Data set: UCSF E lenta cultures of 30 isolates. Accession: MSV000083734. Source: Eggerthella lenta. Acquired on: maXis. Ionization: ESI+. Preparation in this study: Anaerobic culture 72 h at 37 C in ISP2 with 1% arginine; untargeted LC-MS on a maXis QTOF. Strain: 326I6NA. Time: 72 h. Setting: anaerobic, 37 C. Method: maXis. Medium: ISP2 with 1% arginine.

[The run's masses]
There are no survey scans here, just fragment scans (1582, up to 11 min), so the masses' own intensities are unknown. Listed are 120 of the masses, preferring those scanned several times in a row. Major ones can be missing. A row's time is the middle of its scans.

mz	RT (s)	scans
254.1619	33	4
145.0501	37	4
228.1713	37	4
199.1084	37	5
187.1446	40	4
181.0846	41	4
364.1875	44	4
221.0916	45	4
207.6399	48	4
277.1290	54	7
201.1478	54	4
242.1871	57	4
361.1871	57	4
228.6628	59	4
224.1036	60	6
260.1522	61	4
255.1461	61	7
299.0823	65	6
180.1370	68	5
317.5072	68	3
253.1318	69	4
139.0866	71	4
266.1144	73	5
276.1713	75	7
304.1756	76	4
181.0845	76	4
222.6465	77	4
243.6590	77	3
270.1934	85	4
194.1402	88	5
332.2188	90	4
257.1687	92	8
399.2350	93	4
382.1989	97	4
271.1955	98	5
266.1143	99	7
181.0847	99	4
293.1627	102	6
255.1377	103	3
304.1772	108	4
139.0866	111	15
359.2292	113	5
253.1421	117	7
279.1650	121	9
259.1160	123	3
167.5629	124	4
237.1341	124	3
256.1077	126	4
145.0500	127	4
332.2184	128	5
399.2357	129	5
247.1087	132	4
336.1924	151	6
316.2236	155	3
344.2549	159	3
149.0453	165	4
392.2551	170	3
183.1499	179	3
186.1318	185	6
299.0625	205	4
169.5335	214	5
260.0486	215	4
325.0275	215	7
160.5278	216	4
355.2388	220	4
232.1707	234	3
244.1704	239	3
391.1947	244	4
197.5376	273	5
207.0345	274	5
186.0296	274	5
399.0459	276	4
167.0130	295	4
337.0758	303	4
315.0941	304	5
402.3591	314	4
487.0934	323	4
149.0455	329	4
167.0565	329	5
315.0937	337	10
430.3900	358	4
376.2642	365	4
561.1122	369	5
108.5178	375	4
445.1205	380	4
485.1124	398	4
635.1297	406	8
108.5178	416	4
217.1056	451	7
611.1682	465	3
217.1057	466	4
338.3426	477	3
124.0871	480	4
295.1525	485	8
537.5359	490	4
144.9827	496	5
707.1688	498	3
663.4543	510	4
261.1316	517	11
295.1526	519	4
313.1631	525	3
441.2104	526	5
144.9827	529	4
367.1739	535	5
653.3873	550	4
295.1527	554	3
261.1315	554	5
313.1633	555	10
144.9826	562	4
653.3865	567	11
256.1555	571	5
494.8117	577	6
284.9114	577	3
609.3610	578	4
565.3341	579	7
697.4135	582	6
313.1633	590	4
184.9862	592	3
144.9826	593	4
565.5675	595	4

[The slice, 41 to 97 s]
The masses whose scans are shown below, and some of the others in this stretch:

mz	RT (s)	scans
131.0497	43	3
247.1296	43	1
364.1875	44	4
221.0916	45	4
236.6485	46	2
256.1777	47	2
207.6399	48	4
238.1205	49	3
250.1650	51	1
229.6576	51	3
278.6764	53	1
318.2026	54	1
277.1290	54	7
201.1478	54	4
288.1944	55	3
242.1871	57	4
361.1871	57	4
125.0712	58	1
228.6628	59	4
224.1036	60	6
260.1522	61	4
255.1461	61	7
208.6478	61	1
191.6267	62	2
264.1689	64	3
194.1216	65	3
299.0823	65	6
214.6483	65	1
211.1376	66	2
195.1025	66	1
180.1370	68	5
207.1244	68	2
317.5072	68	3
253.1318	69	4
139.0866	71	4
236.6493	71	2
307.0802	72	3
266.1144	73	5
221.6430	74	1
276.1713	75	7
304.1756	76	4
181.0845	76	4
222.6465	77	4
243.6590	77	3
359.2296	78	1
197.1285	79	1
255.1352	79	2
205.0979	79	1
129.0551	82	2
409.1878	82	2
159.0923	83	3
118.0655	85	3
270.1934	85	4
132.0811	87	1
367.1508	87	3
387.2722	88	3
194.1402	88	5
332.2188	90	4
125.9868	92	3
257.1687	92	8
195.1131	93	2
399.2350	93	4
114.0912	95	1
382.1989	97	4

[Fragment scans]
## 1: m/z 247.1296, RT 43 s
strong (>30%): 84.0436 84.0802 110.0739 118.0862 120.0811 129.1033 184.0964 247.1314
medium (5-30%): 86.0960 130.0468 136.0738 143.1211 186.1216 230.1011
C10H19N2O5+; most likely C10H18N2O5 as [M+H]+. No structure assigned. Confidence 0.83. Class: Carboxylic acids and derivatives.
Possible structures for C10H18N2O5 [M+H]+ (probability): gamma-glutamylvaline, CC(C)C(NC(=O)CCC(N)C(=O)O)C(=O)O: 0.29; 2-amino-5-[[(1S)-1-carboxybutyl]amino]-5-oxopentanoic acid, CCCC(NC(=O)CCC(N)C(=O)O)C(=O)O: 0.19; something else: 0.52
Peaks: m/z 84.0436 C4H6NO+; m/z 84.0802 C5H10N+; m/z 86.0960 C5H12N+; m/z 118.0862 C5H12NO2+; m/z 120.0811 C8H10N+; m/z 129.1033 C6H13N2O+; m/z 184.0964 C9H14NO3+ (CH5NO2 lost); m/z 247.1314 precursor

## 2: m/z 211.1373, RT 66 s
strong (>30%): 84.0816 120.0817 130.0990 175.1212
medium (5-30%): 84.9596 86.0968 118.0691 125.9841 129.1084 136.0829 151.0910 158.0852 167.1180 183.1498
No confident match or formula.

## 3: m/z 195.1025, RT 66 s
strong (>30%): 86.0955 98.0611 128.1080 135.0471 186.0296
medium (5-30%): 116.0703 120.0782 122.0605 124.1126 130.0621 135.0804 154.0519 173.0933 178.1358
Losses from the precursor: C2H4O2 to 135.0804. Fragments with one fitting formula: 122.0605 C7H8NO+.

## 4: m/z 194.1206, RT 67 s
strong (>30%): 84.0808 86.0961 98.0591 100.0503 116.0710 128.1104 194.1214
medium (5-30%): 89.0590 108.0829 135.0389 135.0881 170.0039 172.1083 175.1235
Fragments with one fitting formula: 89.0590 C4H9O2+, 86.0961 C5H12N+.

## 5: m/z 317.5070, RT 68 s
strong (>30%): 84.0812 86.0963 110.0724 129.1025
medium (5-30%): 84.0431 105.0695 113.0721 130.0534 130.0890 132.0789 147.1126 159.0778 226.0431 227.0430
Fragments with one fitting formula: 113.0721 C5H9N2O+, 105.0695 C8H9+, 86.0963 C5H12N+, 84.0812 C5H10N+.

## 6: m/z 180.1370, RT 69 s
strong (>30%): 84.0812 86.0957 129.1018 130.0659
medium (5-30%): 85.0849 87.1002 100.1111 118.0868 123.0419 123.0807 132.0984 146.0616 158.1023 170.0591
Fragments with one fitting formula: 86.0957 C5H12N+, 84.0812 C5H10N+.

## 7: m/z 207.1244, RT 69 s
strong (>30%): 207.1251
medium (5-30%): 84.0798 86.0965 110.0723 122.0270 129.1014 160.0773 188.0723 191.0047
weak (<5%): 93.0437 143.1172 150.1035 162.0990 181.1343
Fragments with one fitting formula: 86.0965 C5H12N+.

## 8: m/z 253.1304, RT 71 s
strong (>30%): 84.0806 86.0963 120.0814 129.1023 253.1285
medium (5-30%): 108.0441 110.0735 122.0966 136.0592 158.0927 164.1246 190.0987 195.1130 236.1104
C11H17N4O3+; most likely C11H16N4O3 as [M+H]+. No structure assigned. This scan alone may not settle the call. Confidence 0.71.
Peaks: m/z 84.0806 C5H10N+; m/z 86.0963 C5H12N+; m/z 108.0441 C6H6NO+; m/z 120.0814 C8H10N+; m/z 122.0966 C8H12N+; m/z 129.1023 C6H13N2O+; m/z 158.0927 C6H12N3O2+ (C5H5NO lost); m/z 190.0987 C10H12N3O+ (CH5NO2 lost); m/z 195.1130 C10H15N2O2+ (CH2N2O lost)

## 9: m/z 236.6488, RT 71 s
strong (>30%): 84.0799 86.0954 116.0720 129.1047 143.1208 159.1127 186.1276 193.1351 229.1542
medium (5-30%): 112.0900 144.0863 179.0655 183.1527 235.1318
No confident match or formula.

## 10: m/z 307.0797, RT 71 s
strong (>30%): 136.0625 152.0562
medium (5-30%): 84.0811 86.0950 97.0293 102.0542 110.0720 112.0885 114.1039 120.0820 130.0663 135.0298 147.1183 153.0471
Fragments with one fitting formula: 130.0663 C9H8N+, 120.0820 C8H10N+, 102.0542 C4H8NO2+, 97.0293 C5H5O2+, 84.0811 C5H10N+.

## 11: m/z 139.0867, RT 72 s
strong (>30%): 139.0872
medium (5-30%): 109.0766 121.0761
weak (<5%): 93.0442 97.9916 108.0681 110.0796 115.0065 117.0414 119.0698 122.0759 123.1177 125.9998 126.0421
C7H11N2O+; most likely C7H10N2O as [M+H]+. No structure assigned. This scan alone may not settle the call. Confidence 0.87.
Peaks: m/z 93.0442 C5H5N2+ (C2H6O lost); m/z 109.0766 C6H9N2+ (CH2O lost); m/z 121.0761 C7H9N2+ (H2O lost); m/z 139.0872 precursor

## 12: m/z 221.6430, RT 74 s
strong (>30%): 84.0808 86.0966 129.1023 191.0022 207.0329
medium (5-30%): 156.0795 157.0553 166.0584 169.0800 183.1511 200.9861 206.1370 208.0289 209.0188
No confident match or formula.

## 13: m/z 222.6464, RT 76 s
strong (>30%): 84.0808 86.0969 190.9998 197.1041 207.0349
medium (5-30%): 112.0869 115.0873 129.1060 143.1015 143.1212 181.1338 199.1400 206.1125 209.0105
Unassigned.

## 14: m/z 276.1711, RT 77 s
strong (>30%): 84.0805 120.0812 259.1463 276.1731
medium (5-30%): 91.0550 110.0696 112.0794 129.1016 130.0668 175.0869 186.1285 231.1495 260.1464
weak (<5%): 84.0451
Ion formula C15H22N3O2+; adduct and structure open. Confidence 1.00. Class: Carboxylic acids and derivatives.
Possible structures for C15H21N3O2 [M+H]+ (probability): 3-(4-aminobutyl)-6-benzylpiperazine-2,5-dione, NCCCCC1NC(=O)C(Cc2ccccc2)NC1=O: 0.41; something else: 0.59
Peaks: m/z 84.0451 C4H6NO+; m/z 84.0805 C5H10N+; m/z 91.0550 C7H7+; m/z 120.0812 C8H10N+; m/z 129.1016 C6H13N2O+; m/z 175.0869 C10H11N2O+; m/z 186.1285 C13H16N+ (C2H6N2O2 lost); m/z 231.1495 C14H19N2O+ (CH3NO lost); m/z 276.1731 precursor

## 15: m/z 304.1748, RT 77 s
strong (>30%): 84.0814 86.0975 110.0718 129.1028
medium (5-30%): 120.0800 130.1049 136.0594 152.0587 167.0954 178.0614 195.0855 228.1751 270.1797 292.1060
Fragments with one fitting formula: 129.1028 C6H13N2O+, 86.0975 C5H12N+, 84.0814 C5H10N+.

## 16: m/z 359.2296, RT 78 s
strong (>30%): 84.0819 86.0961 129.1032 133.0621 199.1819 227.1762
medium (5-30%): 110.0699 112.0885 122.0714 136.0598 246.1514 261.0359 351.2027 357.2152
[M+H]+ of C16H30N4O5; a weak lead is Ile-Leu-Asn, CCC(C)C(N)C(=O)NC(CC(C)C)C(=O)NC(CC(N)=O)C(=O)O or something close to it. Confidence 0.50. Class: Polypeptides.
Possible structures for C16H30N4O5 [M+H]+ (probability): Ile-Leu-Asn, CCC(C)C(N)C(=O)NC(CC(C)C)C(=O)NC(CC(N)=O)C(=O)O: 0.05; Leu-Ile-Asn, CCC(C)C(NC(=O)C(N)CC(C)C)C(=O)NC(CC(N)=O)C(=O)O: 0.04; Leu-Leu-Asn, CC(C)CC(N)C(=O)NC(CC(C)C)C(=O)NC(CC(N)=O)C(=O)O: 0.04; Ile-Ile-Asn, CCC(C)C(N)C(=O)NC(C(=O)NC(CC(N)=O)C(=O)O)C(C)CC: 0.03; something else: 0.84
Peaks: m/z 84.0819 C5H10N+; m/z 86.0961 C5H12N+; m/z 122.0714 C6H8N3+; m/z 129.1032 C6H13N2O+; m/z 136.0598 C4H10NO4+; m/z 199.1819 C11H23N2O+; m/z 227.1762 C12H23N2O2+

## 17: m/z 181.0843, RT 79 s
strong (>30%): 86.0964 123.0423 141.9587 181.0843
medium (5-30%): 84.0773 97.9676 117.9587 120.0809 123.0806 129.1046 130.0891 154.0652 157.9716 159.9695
Reads as inorganic or metal-containing ion. This scan alone may not settle the call. Confidence 0.78.

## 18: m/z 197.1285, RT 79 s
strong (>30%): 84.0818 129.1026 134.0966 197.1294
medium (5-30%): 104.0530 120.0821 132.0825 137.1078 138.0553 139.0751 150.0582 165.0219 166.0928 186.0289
C10H17N2O2+; most likely C10H16N2O2 as [M+H]+. No structure assigned. Confidence 0.82.
Peaks: m/z 84.0818 C5H10N+; m/z 129.1026 C6H13N2O+ (C4H4O lost); m/z 134.0966 C9H12N+ (CH5NO2 lost); m/z 137.1078 C8H13N2+ (C2H4O2 lost); m/z 138.0553 C7H8NO2+ (C3H9N lost); m/z 139.0751 C8H11O2+ (C2H6N2 lost); m/z 197.1294 precursor

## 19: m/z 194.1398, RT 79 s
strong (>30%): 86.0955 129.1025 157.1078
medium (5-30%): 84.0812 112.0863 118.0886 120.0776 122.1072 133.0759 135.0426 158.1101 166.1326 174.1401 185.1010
Ion formula probably C8H20NO4+. This scan alone may not settle the call.

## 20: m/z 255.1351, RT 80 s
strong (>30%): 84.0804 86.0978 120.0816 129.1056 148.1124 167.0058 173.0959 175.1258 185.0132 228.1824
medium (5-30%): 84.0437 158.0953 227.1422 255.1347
Ion formula probably C12H19N2O4+. This scan alone may not settle the call.

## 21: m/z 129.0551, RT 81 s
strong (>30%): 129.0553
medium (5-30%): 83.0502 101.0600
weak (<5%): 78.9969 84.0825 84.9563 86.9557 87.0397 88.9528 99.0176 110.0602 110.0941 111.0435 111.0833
Losses from the precursor: H2O to 111.0435, CO to 101.0600, CH2O2 to 83.0502. Fragments with one fitting formula: 83.0502 C5H7O+.

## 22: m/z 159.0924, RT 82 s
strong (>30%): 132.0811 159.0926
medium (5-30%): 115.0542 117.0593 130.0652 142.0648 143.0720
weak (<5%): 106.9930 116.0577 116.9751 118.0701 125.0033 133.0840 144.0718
C10H11N2+; most likely C10H10N2 as [M+H]+. No structure assigned. This scan alone may not settle the call. Confidence 0.90.
Possible structures for C10H10N2 [M+H]+ (probability): 1,2,3,4-tetrahydropyrrolo[2,3-b]indole, c1ccc2c3c([nH]c2c1)NCC3: 0.26; 4-(1H-pyridin-4-ylidene)-1H-pyridine, C1=CC(=C2C=CNC=C2)C=CN1: 0.06; 3-(aziridin-2-yl)-1H-indole, c1ccc2c(C3CN3)c[nH]c2c1: 0.04; 1,2,3,4-tetrahydropyrrolo[3,4-b]indole, c1ccc2c3c([nH]c2c1)CNC3: 0.04; 2-(1H-indol-3-yl)ethanimine, N=CCc1c[nH]c2ccccc12: 0.03; something else: 0.57
Peaks: m/z 115.0542 C9H7+ (CH4N2 lost); m/z 130.0652 C9H8N+ (CH3N lost); m/z 132.0811 C9H10N+ (HCN lost); m/z 142.0648 C10H8N+ (NH3 lost); m/z 159.0926 precursor

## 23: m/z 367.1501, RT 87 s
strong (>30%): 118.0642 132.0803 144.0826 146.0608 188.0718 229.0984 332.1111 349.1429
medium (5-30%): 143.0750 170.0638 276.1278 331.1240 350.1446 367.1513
Ion formula C17H23N2O7+; adduct and structure open. This scan alone may not settle the call.

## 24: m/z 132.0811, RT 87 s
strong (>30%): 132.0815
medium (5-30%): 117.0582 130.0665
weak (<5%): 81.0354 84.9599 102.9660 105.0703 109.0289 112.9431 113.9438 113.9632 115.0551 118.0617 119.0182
Ion formula C9H10N+; adduct and structure open. This scan alone may not settle the call. Confidence 0.98.
Peaks: m/z 105.0703 C8H9+ (HCN lost); m/z 115.0551 C9H7+ (NH3 lost); m/z 117.0582 C8H7N+•; m/z 132.0815 precursor

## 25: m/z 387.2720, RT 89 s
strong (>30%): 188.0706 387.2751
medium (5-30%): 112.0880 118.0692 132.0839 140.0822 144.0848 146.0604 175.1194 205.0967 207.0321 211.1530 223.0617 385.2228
Not annotated.

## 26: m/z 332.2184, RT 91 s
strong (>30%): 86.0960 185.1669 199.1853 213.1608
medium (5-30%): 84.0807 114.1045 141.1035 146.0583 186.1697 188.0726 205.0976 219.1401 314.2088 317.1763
C15H30N3O5+; most likely C15H29N3O5 as [M+H]+. No structure assigned. Confidence 0.93. Class: Polypeptides. This scan alone may not settle the call.
Possible structures for C15H29N3O5 [M+H]+ (probability): Ile-Val-Thr, CCC(C)C(N)C(=O)NC(C(=O)NC(C(=O)O)C(C)O)C(C)C: 0.24; Leu-Val-Thr, CC(C)CC(N)C(=O)NC(C(=O)NC(C(=O)O)C(C)O)C(C)C: 0.19; something else: 0.57
Peaks: m/z 84.0807 C5H10N+; m/z 86.0960 C5H12N+; m/z 141.1035 C7H13N2O+; m/z 213.1608 C11H21N2O2+; m/z 314.2088 C15H28N3O4+ (H2O lost)

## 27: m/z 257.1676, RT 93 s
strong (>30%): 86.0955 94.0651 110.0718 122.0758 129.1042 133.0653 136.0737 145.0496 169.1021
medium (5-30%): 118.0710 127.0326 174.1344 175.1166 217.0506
Fragments with one fitting formula: 174.1344 C6H16N5O+, 169.1021 C13H13+, 94.0651 C6H8N+.

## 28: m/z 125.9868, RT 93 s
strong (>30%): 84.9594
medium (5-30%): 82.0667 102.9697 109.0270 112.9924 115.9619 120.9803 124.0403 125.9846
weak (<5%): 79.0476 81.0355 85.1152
Likely calcium adduct ion: CaC3H4NO2+. Confidence 0.65.

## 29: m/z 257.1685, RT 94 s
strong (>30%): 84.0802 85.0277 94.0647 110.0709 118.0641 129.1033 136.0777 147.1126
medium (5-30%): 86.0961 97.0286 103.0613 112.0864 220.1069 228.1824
Fragments with one fitting formula: 129.1033 C6H13N2O+, 94.0647 C6H8N+, 86.0961 C5H12N+, 84.0802 C5H10N+.

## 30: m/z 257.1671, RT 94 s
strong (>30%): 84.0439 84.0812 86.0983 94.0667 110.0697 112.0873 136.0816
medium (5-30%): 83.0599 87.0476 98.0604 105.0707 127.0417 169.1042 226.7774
Fragments with one fitting formula: 105.0707 C8H9+, 84.0812 C5H10N+, 84.0439 C4H6NO+, 83.0599 C4H7N2+.

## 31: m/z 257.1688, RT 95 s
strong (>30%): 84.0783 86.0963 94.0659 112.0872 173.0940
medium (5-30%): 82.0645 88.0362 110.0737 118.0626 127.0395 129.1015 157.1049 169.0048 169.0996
Fragments with one fitting formula: 94.0659 C6H8N+, 86.0963 C5H12N+, 82.0645 C5H8N+.

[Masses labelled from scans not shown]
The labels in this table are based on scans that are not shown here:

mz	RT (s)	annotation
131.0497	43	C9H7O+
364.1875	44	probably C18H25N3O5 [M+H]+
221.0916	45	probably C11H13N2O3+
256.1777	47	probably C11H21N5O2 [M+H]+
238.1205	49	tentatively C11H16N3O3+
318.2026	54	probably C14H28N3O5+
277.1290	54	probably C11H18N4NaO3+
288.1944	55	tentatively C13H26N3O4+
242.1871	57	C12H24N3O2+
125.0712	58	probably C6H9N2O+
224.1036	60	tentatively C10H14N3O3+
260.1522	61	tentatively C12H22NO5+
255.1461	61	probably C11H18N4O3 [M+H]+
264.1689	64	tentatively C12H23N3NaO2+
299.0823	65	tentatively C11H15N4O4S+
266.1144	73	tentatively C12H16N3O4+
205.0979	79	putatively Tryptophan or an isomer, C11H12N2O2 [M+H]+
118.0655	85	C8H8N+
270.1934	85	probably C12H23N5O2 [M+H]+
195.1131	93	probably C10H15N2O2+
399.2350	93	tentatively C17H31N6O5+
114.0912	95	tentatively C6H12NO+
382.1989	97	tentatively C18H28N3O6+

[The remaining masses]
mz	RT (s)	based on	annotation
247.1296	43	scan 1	probably C10H18N2O5 [M+H]+
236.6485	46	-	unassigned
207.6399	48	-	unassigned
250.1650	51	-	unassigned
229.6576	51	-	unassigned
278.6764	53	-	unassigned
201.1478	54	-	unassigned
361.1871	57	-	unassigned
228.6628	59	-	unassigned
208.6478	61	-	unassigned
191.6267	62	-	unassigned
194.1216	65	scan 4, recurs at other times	unassigned (perhaps background, or a peak's tail)
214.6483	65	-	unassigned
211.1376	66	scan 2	unassigned
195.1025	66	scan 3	unassigned
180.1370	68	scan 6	unassigned
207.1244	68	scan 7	unassigned
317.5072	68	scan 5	unassigned
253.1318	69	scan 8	probably C11H16N4O3 [M+H]+
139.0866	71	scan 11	probably C7H10N2O [M+H]+
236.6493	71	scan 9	unassigned
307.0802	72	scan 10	unassigned
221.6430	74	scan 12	unassigned
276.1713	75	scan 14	C15H22N3O2+
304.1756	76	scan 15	unassigned
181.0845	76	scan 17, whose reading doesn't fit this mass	unassigned
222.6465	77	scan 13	unassigned
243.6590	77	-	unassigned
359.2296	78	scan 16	tentatively Ile-Leu-Asn or an isomer, C16H30N4O5 [M+H]+
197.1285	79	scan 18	probably C10H16N2O2 [M+H]+
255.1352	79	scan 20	tentatively C12H19N2O4+
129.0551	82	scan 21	unassigned
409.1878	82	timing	probably [2M+H]+ of the molecule that gives 205.0979 (putatively Tryptophan or an isomer)
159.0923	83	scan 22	probably C10H10N2 [M+H]+
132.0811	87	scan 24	probably C9H10N+
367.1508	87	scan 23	probably C17H23N2O7+
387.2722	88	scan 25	unassigned
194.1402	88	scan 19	tentatively C8H20NO4+
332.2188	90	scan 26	probably C15H29N3O5 [M+H]+
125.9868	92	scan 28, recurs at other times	probably a calcium adduct ion (perhaps background, or a peak's tail)
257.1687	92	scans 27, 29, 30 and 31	unassigned

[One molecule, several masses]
- At 79 s, 2 masses probably come from one molecule, putatively Tryptophan or an isomer (C11H12N2O2): 205.0979 [M+H]+ and 409.1878 [2M+H]+.